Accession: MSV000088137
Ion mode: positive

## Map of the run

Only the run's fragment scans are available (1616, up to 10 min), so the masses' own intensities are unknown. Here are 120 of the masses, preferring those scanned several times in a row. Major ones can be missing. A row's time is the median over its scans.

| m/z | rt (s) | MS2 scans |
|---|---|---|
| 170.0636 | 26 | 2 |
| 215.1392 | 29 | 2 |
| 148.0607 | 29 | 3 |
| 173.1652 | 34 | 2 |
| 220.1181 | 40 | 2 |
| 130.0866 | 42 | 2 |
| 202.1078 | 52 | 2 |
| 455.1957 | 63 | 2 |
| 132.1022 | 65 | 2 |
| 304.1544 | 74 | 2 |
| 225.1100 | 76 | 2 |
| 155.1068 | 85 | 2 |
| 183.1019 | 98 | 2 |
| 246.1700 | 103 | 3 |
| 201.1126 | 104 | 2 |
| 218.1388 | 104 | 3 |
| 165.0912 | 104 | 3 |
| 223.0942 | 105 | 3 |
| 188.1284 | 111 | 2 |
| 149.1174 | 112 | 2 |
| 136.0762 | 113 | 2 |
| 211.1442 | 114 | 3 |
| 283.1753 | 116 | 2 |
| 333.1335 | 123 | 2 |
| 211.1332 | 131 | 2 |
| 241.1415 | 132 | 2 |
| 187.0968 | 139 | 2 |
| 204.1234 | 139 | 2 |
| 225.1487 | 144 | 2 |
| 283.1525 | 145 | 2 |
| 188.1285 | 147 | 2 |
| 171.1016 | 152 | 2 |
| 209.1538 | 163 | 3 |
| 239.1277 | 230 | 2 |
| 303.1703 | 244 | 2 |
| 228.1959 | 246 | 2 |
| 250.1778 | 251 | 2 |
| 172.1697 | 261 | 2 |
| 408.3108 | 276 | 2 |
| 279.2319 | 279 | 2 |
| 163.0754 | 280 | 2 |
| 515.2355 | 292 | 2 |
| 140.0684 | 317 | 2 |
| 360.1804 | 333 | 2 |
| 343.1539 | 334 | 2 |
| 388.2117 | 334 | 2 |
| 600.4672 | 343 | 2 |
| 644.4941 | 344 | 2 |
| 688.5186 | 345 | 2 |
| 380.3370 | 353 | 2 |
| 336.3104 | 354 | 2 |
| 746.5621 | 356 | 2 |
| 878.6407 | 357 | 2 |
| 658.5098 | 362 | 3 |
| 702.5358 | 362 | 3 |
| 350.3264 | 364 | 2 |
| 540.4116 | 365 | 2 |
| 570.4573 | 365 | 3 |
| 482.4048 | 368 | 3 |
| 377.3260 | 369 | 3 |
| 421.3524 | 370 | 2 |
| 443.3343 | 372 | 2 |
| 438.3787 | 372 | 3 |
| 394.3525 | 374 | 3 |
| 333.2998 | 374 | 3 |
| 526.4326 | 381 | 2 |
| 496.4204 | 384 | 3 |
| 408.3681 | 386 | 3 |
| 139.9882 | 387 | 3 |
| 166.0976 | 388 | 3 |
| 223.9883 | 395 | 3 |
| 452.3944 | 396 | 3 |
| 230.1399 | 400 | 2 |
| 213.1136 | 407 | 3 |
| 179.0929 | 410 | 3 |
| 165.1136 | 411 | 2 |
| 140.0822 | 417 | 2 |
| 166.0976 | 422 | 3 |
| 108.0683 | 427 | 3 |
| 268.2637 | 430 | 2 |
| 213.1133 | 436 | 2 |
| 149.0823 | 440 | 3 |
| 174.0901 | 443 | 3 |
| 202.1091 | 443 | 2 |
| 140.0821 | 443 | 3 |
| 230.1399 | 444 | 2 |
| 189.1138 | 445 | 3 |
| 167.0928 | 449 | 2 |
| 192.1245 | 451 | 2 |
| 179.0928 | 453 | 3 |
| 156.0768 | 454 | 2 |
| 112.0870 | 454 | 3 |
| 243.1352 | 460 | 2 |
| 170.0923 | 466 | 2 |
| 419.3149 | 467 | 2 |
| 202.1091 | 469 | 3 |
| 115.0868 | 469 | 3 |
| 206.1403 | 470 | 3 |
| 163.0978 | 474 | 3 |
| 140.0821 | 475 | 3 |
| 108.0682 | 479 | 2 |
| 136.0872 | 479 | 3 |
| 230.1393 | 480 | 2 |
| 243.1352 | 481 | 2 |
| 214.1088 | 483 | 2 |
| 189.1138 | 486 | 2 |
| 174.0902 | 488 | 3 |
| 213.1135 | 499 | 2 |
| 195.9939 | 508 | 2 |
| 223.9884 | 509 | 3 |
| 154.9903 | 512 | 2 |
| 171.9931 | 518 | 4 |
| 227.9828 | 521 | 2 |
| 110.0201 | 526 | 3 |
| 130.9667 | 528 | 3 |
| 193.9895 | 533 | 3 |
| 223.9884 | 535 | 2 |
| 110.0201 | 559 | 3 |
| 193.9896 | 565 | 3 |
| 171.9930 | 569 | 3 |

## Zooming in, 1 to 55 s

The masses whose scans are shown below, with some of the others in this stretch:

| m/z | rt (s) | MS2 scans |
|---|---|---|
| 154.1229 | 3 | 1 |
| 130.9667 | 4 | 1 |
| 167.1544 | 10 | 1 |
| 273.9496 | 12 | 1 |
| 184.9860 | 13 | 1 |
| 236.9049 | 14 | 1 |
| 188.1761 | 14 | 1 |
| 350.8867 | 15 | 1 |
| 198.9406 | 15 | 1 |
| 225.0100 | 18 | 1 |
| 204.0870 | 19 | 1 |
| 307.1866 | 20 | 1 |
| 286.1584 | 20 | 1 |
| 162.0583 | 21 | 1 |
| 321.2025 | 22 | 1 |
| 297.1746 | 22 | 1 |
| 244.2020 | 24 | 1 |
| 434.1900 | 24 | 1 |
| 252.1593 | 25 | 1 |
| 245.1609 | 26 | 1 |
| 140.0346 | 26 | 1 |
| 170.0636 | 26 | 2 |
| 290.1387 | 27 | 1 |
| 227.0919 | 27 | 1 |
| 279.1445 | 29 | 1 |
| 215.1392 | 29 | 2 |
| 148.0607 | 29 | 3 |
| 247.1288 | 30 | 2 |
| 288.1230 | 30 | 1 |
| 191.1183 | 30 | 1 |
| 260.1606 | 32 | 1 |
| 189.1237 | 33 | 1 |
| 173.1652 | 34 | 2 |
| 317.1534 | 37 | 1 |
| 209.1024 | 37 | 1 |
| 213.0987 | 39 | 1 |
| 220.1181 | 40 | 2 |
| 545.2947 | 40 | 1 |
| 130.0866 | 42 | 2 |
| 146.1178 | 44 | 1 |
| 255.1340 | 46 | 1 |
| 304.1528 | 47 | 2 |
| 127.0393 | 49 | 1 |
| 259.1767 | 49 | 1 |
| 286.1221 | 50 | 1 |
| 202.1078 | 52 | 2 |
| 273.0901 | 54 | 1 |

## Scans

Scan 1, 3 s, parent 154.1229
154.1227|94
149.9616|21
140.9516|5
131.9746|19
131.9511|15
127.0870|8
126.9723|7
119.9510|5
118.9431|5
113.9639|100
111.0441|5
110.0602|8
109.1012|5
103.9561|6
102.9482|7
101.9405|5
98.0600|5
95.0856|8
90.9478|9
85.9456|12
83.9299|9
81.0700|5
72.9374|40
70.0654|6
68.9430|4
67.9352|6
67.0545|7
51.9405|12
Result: Tentative composition C9H16NO+. A better scan would help confirm this. Some main peaks are unassigned, so the spectrum may be mixed.

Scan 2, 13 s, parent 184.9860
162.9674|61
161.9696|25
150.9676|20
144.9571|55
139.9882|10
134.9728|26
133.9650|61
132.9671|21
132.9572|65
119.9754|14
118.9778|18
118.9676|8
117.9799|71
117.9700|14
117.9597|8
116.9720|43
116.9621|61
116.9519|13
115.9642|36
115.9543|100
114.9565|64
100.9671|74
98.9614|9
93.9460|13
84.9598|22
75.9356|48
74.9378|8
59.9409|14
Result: Reads as inorganic or metal-containing ion. Estimated probability 0.80.

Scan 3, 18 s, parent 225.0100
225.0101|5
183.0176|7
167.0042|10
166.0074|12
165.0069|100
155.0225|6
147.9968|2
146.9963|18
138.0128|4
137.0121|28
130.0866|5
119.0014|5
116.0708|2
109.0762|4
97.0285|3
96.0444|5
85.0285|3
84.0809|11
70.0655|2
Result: Likely formula C7H10N2O2S ([M+K]+, ion C7H10KN2O2S+). Estimated probability 0.98.
Ranked candidates for C7H10N2O2S [M+K]+:
  Mafenide, NCc1ccc(S(N)(=O)=O)cc1: 33%
  5-ethyl-5-methyl-2-sulfanylidene-1,3-diazinane-4,6-dione, CCC1(C)C(=O)NC(=S)NC1=O: 3%
  not listed: 64%

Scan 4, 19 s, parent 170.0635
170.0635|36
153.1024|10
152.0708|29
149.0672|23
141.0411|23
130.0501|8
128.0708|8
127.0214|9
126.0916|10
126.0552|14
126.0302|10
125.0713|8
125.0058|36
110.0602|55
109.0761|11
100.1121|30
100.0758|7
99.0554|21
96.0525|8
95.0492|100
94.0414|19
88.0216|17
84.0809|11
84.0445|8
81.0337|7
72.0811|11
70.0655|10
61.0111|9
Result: Mass differences fit C2H7N to 125.0058. Tentative composition C8H12NOS+. Possibly formed in the source. Estimated probability 0.81.

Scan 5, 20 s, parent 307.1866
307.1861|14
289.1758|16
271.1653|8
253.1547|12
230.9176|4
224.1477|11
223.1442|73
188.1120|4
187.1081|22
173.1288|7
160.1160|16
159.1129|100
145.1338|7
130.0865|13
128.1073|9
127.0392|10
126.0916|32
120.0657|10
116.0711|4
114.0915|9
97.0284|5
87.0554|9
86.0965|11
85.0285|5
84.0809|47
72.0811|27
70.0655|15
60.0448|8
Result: Likely formula C13H26N2O6 ([M+H]+, ion C13H27N2O6+). Estimated probability 0.96.
Ranked candidates for C13H26N2O6 [M+H]+:
  CC(=O)NCCCCCNCC(=O)C(O)C(O)C(O)CO (in silico): 22%
  not listed: 78%

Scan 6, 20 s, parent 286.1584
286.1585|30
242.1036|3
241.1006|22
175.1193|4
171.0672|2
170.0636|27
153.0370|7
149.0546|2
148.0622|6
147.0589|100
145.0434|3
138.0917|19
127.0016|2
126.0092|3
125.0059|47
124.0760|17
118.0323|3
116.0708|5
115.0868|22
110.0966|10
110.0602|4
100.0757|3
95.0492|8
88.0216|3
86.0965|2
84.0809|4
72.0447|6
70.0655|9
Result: Likely formula C13H23N3O2S ([M+H]+, ion C13H24N3O2S+). Estimated probability 0.96.
Ranked candidates for C13H23N3O2S [M+H]+:
  CNC(C=O)NCCSCc1ccc(CN(C)C)o1: 8%
  CN(C)Cc1ccc(CSCCNC(=O)N(C)C)o1 (in silico): 6%
  not listed: 86%

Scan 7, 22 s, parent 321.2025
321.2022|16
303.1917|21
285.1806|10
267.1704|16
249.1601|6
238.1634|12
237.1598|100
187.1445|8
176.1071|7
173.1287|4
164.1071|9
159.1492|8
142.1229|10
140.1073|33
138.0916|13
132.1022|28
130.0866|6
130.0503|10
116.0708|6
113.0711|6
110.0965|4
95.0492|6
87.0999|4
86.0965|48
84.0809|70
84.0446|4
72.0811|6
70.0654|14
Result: Likely formula C14H28N2O6 ([M+H]+, ion C14H29N2O6+). Estimated probability 0.95.
Ranked candidates for C14H28N2O6 [M+H]+:
  CCC(=O)NCCCCCNCC(=O)C(O)C(O)C(O)CO (in silico): 20%
  not listed: 80%

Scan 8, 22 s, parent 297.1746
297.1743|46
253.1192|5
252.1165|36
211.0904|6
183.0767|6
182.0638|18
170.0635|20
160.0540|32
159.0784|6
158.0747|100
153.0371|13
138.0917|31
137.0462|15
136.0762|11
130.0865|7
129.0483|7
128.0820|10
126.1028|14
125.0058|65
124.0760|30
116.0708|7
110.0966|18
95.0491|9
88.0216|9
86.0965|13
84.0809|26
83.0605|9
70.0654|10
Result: Mass differences fit C2H7N to 252.1165. Tentative composition C14H25N4OS+. Estimated probability 0.76.

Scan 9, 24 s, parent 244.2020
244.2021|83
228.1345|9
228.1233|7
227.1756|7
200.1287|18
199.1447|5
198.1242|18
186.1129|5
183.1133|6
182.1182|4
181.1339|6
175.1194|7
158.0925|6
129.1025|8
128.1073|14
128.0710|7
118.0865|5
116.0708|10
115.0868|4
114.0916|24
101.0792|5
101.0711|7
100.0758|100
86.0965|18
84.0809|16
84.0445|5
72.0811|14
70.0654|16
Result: Likely formula C12H25N3O2 ([M+H]+, ion C12H26N3O2+). Estimated probability 0.93.
Ranked candidates for C12H25N3O2 [M+H]+:
  CCC(=O)NCCCCNCCCNC(C)=O (in silico): 17%
  CCC(=O)NCCCNCCCCNC(C)=O (in silico): 4%
  not listed: 79%

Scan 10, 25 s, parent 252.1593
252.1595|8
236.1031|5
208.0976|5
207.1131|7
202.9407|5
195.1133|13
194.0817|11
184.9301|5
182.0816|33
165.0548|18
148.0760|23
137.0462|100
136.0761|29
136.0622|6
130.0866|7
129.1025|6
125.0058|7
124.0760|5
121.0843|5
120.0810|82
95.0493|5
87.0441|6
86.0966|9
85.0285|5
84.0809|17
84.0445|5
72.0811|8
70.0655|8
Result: Tentative composition C14H22NO3+. The call may need more than this one scan. Estimated probability 0.59.

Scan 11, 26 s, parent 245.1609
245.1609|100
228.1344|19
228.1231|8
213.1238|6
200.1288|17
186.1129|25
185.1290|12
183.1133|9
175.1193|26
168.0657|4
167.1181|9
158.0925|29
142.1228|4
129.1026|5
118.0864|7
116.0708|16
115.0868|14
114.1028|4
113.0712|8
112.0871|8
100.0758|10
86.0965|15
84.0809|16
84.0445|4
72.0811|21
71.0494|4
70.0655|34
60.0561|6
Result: Tentative: C4:0 N-Acyl Arginine (C10H20N4O3, [M+H]+), CCCC(=O)NC(CCCN=C(N)N)C(=O)O, or a close isomer.

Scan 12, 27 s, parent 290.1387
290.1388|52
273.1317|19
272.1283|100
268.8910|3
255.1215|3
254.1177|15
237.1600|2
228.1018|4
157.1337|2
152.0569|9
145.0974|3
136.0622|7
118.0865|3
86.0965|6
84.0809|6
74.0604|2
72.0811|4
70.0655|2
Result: Likely formula C16H19NO4 ([M+H]+, ion C16H20NO4+). Estimated probability 0.90.

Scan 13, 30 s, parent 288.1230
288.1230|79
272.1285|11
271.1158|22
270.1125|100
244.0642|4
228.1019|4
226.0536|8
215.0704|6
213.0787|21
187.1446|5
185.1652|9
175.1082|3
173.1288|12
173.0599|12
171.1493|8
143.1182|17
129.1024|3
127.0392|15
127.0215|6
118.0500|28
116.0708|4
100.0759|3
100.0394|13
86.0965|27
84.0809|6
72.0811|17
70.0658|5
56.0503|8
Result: Likely formula C16H17NO4 ([M+H]+, ion C16H18NO4+). Estimated probability 0.91.
Ranked candidates for C16H17NO4 [M+H]+:
  Noroxymorphone, O=C1CCC2(O)C3Cc4ccc(O)c5c4C2(CCN3)C1O5: 47%
  Hamayne, OC1C=CC23c4cc5c(cc4CN(CC2O)C3C1)OCO5: 5%
  not listed: 48%

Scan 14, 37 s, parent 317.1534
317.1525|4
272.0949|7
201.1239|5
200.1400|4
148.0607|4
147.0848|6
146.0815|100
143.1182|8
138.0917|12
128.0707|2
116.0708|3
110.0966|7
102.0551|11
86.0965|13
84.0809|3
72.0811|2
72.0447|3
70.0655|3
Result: Low-mass fragments fit 146.0815 C6H12NO3+, 143.1182 C7H15N2O+, 138.0917 C8H12NO+, 102.0551 C4H8NO2+, 86.0965 C5H12N+. Candidate ion formulas, none certain: C14H25N2O4S+, score 0.26. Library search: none.

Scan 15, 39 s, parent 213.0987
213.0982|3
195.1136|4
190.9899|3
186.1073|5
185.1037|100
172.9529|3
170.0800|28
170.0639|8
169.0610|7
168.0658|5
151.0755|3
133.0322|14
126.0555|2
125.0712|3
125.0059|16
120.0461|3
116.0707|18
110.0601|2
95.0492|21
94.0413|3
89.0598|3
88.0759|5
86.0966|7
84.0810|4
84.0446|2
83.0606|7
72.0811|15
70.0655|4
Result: Likely formula C8H12N4O3 ([M+H]+, ion C8H13N4O3+). Estimated probability 0.94. Likely class: Diazines.
Ranked candidates for C8H12N4O3 [M+H]+:
  CN(C=O)c1c(N)n(C)c(=O)n(C)c1=O: 49%
  not listed: 51%

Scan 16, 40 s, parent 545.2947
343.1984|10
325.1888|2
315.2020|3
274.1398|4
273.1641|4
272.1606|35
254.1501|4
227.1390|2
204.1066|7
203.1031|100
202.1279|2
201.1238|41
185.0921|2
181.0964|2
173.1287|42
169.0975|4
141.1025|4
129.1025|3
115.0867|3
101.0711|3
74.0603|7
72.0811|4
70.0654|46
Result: Likely formula C23H40N6O9 ([M+H]+, ion C23H41N6O9+). Estimated probability 0.87.
Ranked candidates for C23H40N6O9 [M+H]+:
  CC(NC(=O)C(NC(=O)C(N)C(C)O)C(C)C)C(=O)NC(C)C(=O)N1CCCC1C(=O)NC(CO)C(=O)O: 46%
  not listed: 54%

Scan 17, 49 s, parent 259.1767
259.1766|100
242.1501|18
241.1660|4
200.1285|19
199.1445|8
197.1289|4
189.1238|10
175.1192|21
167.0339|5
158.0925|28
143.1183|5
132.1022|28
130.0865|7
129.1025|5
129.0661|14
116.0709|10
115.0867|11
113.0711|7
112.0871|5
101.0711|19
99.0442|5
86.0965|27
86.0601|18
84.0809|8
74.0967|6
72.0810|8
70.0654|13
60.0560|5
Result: Likely formula C11H22N4O3 ([M+H]+, ion C11H23N4O3+). Estimated probability 0.93.

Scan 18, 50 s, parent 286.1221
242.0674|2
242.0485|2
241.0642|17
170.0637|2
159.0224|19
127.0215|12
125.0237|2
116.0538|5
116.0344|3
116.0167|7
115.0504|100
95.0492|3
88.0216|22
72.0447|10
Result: Tentative composition C12H20N3O3S+. Estimated probability 0.52.

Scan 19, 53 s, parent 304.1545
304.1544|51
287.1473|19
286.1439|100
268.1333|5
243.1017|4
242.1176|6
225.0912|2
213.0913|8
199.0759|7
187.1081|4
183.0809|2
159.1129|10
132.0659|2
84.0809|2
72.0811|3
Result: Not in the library, but it fragments like Oxymorphone (CN1CCC23c4c5ccc(O)c4OC2C(=O)CCC3(O)C1C5) offset by +2.0157 = +H2. So [M+H]+ of C17H21NO4. Most simply two more hydrogens (a reduced form), position undetermined. The formula is firmer than the structure.

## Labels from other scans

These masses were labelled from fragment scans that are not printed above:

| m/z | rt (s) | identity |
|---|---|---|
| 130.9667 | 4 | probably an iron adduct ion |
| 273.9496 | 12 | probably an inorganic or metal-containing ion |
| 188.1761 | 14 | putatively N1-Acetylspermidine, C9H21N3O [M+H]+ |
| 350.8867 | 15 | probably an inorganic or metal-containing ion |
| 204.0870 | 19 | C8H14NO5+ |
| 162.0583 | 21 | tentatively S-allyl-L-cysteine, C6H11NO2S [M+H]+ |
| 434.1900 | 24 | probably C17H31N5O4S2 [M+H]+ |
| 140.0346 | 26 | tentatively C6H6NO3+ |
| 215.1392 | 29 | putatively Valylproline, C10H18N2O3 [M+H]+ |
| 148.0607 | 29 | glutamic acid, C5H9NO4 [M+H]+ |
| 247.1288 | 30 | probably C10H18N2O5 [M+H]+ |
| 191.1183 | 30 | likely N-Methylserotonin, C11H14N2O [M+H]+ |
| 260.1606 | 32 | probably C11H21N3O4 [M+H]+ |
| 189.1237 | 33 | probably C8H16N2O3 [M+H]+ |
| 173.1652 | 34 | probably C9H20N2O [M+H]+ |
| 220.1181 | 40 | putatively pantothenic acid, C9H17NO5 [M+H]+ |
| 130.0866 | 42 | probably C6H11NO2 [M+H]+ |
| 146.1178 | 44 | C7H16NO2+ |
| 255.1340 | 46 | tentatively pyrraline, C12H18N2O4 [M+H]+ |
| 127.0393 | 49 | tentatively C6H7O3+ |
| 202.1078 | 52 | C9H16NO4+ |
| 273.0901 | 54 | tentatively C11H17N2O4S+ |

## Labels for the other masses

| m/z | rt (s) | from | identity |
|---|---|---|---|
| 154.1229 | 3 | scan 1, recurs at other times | tentatively C9H16NO+ (the spectrum may be mixed) (perhaps background, or a peak's tail) |
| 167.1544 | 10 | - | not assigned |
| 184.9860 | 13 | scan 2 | probably an inorganic or metal-containing ion |
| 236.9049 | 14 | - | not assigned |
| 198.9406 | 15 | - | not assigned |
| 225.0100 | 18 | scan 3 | probably C7H10N2O2S [M+K]+ |
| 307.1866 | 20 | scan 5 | probably C13H26N2O6 [M+H]+ |
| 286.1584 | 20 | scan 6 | probably C13H23N3O2S [M+H]+ |
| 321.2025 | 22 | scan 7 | probably C14H28N2O6 [M+H]+ |
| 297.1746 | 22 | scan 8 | tentatively C14H25N4OS+ |
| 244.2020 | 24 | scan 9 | probably C12H25N3O2 [M+H]+ |
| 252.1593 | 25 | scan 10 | tentatively C14H22NO3+ |
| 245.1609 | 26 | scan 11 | tentatively C4:0 N-Acyl Arginine or an isomer, C10H20N4O3 [M+H]+ |
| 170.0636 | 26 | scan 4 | tentatively C8H12NOS+ |
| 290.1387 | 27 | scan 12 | probably C16H19NO4 [M+H]+ |
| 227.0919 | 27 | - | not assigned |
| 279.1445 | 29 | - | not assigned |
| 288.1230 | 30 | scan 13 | probably C16H17NO4 [M+H]+ |
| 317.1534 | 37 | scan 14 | not assigned |
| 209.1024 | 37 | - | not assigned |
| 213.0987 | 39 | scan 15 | probably C8H12N4O3 [M+H]+ |
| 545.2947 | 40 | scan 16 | probably C23H40N6O9 [M+H]+ |
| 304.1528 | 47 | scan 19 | probably C17H21NO4 [M+H]+ |
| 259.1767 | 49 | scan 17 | probably C11H22N4O3 [M+H]+ |
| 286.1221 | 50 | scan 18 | tentatively C12H20N3O3S+ |